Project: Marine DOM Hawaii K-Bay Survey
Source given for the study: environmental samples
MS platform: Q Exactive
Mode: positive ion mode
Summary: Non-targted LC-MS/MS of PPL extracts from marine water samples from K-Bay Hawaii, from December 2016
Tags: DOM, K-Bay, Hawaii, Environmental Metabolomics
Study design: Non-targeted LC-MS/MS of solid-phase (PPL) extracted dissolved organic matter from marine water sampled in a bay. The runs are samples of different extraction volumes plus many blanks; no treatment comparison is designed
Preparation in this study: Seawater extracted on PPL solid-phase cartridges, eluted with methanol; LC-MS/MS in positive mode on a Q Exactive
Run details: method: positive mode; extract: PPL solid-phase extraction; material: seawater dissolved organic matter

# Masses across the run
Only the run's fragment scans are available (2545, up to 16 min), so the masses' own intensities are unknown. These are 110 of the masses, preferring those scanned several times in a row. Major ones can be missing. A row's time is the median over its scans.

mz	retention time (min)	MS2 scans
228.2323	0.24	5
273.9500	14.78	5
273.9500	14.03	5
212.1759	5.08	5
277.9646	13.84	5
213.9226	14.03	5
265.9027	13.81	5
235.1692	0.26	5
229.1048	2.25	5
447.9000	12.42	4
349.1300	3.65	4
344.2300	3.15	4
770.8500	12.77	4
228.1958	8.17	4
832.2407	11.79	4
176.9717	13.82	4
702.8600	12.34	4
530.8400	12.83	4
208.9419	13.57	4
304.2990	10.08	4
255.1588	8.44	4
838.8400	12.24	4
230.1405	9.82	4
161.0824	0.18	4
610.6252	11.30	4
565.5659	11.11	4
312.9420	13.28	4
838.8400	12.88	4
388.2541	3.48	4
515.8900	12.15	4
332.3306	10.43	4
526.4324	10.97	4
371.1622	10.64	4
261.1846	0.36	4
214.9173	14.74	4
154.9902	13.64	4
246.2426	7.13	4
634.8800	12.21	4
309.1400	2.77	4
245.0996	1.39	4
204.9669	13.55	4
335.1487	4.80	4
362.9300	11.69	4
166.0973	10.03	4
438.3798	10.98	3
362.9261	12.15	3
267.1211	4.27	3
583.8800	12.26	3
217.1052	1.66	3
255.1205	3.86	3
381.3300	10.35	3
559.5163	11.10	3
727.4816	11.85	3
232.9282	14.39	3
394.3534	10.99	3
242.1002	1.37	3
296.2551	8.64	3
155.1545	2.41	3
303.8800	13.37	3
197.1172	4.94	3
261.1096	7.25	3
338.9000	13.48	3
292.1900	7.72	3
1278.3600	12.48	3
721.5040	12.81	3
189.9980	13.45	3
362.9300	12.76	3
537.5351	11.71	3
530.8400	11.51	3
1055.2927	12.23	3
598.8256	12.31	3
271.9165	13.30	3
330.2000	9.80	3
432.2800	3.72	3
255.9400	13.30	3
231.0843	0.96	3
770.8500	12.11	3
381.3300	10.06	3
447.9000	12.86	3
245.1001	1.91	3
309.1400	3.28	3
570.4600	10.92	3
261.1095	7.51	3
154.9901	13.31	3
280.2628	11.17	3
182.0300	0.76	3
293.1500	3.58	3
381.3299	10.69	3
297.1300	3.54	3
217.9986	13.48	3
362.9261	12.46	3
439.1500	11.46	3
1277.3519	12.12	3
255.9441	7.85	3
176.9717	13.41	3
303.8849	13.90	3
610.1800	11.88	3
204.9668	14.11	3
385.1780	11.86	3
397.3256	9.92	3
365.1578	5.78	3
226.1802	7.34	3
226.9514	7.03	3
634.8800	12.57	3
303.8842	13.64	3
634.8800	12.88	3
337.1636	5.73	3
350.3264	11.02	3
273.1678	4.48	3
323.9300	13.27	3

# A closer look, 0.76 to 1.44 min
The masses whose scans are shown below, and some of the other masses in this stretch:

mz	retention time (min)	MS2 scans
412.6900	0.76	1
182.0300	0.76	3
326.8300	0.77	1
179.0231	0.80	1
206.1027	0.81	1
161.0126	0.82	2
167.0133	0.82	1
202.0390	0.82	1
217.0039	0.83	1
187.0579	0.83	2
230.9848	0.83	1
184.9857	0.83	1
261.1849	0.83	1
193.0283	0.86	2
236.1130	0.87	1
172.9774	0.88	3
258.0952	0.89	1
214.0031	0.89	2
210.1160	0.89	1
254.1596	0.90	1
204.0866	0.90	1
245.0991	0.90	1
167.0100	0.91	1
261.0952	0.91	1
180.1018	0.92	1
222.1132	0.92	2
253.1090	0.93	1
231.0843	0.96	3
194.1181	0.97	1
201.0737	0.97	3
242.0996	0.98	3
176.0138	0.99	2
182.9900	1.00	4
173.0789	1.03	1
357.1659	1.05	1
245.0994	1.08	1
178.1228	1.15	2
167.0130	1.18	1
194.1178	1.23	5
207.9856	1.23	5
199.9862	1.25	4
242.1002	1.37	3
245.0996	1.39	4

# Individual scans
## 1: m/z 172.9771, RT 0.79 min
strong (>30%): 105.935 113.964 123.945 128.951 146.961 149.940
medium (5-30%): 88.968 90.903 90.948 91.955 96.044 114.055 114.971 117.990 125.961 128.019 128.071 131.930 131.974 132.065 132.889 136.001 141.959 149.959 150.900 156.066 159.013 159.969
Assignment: Likely inorganic or metal-containing ion. Estimated probability 0.80.

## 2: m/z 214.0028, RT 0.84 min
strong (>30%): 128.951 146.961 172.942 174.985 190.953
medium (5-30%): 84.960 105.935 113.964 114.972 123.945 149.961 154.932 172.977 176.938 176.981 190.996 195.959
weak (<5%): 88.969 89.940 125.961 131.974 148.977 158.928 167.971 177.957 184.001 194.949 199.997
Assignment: Likely inorganic or metal-containing ion. Estimated probability 0.80.

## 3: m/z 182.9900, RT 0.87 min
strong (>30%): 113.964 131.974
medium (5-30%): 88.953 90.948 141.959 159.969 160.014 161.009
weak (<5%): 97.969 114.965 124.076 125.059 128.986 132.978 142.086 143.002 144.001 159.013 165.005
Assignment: Likely inorganic or metal-containing ion. Estimated probability 0.80.

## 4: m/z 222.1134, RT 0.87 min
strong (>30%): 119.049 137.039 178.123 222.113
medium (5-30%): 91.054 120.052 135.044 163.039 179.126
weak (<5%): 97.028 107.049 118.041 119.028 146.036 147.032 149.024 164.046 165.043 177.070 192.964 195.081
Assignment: Losses from the precursor: CO2 to 178.123, C3H9N to 163.039. Fragments: 178.123 C11H16NO+, 135.044 C8H7O2+, 119.049 C8H7O+, 91.054 C7H7+. Likely formula C12H15NO3 ([M+H]+, ion C12H16NO3+). Estimated probability 0.88.

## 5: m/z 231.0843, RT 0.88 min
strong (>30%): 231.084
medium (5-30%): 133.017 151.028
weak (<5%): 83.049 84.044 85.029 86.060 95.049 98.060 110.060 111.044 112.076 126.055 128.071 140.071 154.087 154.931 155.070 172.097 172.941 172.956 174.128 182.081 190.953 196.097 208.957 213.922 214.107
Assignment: Likely inorganic or metal-containing ion. A better scan would help confirm this. Estimated probability 0.77.

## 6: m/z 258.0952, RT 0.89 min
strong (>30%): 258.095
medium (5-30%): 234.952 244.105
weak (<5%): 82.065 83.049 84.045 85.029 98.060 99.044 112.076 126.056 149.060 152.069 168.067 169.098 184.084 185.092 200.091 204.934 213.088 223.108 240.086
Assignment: Losses from the precursor: H2O to 240.086. No formula scored well. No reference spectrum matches.

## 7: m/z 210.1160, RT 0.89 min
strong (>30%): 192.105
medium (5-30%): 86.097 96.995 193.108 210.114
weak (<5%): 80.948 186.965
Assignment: Losses from the precursor: H2O to 192.105. Tentative composition C8H20NO3S+. A better scan would help confirm this. Estimated probability 0.72.

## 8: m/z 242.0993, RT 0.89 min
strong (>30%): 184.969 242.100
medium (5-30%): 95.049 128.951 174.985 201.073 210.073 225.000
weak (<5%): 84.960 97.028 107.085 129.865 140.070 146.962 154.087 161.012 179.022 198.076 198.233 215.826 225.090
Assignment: Tentative composition C9H17NNaO5+. Another ion of the same compound would help confirm this. Much of the strong signal is not assigned to this ion.

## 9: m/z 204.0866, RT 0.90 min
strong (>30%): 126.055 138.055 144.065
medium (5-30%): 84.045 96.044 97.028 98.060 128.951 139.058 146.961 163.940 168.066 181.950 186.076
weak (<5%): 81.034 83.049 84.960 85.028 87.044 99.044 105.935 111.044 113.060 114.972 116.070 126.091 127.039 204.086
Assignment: Fragments: 144.065 C6H10NO3+, 138.055 C7H8NO2+, 126.055 C6H8NO2+, 98.060 C5H8NO+, 97.028 C5H5O2+, 84.045 C4H6NO+. Ion formula C8H14NO5+; adduct and structure open. Estimated probability 1.00.

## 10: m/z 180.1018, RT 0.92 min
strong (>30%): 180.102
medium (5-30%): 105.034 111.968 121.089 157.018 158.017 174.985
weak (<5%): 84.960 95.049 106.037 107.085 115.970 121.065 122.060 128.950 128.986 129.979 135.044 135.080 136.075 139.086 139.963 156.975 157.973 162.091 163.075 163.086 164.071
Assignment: Peaks explained: 164.071 C9H10NO2+, 135.080 C9H11O+, 122.060 C7H8NO+, 121.065 C8H9O+, 107.085 C8H11+, 105.034 C7H5O+. Likely formula C10H13NO2 ([M+H]+, ion C10H14NO2+).

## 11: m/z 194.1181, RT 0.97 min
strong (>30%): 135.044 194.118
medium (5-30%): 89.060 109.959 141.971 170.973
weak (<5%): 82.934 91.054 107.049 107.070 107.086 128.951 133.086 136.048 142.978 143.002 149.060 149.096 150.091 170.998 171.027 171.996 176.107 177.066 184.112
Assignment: Assigned ions: 149.060 C9H9O2+, 135.044 C8H7O2+, 107.049 C7H7O+. Ion formula C11H16NO2+; adduct and structure open. Estimated probability 0.99.

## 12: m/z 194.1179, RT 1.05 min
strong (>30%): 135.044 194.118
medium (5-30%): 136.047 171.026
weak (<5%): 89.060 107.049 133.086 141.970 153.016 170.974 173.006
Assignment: Fragments: 135.044 C8H7O2+, 107.049 C7H7O+. Ion formula C11H16NO2+; adduct and structure open. Estimated probability 0.99.

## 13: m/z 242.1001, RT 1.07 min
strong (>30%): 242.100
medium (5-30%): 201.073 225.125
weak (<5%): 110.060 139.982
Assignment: Likely formula C9H17NO5 ([M+Na]+, ion C9H17NNaO5+). Another ion of the same compound would help confirm this. Estimated probability 0.92.

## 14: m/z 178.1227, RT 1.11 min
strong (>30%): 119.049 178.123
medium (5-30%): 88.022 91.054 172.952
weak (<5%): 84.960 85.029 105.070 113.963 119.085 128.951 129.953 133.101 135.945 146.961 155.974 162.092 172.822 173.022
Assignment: Assigned ions: 133.101 C10H13+, 119.049 C8H7O+, 91.054 C7H7+. Ion formula C11H16NO+; adduct and structure open. Estimated probability 1.00.

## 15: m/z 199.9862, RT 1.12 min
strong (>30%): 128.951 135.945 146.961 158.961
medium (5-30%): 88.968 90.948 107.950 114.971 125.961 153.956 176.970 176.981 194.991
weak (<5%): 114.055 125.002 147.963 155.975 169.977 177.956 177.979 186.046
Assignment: Likely inorganic or metal-containing ion. Estimated probability 0.80.

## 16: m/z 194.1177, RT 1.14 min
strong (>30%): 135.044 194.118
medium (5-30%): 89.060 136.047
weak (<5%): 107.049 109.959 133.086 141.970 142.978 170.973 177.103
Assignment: Peaks explained: 135.044 C8H7O2+, 107.049 C7H7O+. Ion formula C11H16NO2+; adduct and structure open. Estimated probability 0.99.

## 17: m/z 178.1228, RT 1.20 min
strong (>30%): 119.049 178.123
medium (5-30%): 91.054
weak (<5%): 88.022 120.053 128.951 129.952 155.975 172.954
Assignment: Peaks explained: 119.049 C8H7O+, 91.054 C7H7+. Ion formula C11H16NO+; adduct and structure open. Estimated probability 1.00.

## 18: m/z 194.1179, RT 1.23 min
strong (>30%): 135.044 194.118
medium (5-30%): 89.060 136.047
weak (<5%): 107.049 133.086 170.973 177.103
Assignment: Fragment formulas: 135.044 C8H7O2+, 107.049 C7H7O+. Ion formula C11H16NO2+; adduct and structure open. Estimated probability 0.99.

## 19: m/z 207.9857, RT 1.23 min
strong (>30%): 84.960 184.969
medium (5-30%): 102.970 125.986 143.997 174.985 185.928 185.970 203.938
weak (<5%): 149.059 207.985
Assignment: Likely inorganic or metal-containing ion. Estimated probability 0.80.

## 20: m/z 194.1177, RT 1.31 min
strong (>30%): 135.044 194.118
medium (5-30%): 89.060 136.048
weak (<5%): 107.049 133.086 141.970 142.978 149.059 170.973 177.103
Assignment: Peaks explained: 135.044 C8H7O2+, 107.049 C7H7O+. Ion formula C11H16NO2+; adduct and structure open. Estimated probability 0.99.

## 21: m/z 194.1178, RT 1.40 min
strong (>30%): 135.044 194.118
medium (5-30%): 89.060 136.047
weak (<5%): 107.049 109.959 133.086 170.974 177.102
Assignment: Fragment formulas: 135.044 C8H7O2+, 107.049 C7H7O+. Ion formula C11H16NO2+; adduct and structure open. Estimated probability 0.99.

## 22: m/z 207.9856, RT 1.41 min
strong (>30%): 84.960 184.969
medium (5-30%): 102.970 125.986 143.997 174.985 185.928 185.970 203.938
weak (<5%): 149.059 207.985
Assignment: Likely inorganic or metal-containing ion. Estimated probability 0.80.

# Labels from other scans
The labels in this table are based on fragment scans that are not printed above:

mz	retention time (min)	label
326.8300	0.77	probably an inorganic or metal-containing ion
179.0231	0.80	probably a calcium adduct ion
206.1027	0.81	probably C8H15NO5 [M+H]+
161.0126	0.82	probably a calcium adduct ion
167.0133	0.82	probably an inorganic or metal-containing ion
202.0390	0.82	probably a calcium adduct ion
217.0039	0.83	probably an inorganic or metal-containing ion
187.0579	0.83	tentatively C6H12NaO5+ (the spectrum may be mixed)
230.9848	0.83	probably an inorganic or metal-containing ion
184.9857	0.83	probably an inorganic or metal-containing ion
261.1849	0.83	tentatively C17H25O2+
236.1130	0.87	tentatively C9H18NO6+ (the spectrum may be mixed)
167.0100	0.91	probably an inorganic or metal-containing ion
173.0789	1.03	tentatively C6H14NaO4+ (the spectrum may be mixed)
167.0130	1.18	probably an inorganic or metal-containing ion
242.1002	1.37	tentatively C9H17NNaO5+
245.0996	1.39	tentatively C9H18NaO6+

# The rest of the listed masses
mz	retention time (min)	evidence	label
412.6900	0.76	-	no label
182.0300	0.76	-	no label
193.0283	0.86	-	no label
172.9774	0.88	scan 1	probably an inorganic or metal-containing ion
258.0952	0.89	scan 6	no label
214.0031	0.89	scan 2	probably an inorganic or metal-containing ion
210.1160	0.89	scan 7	tentatively C8H20NO3S+
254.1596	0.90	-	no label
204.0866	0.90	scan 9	C8H14NO5+
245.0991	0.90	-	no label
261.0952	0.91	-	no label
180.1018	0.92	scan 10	probably C10H13NO2 [M+H]+
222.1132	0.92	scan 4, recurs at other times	probably C12H15NO3 [M+H]+ (perhaps background, or a peak's tail)
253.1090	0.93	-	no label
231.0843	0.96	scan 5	probably an inorganic or metal-containing ion
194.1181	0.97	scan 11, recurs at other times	C11H16NO2+ (perhaps background, or a peak's tail)
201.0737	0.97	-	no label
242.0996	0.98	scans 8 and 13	probably C9H17NO5 [M+Na]+
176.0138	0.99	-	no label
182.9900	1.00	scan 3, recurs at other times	probably an inorganic or metal-containing ion (perhaps background, or a peak's tail)
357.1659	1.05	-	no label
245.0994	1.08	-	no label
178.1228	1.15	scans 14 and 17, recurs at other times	C11H16NO+ (perhaps background, or a peak's tail)
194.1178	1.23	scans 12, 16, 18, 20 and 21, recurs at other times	C11H16NO2+ (perhaps background, or a peak's tail)
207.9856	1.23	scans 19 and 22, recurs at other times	probably an inorganic or metal-containing ion (perhaps background, or a peak's tail)
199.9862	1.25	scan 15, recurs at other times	probably an inorganic or metal-containing ion (perhaps background, or a peak's tail)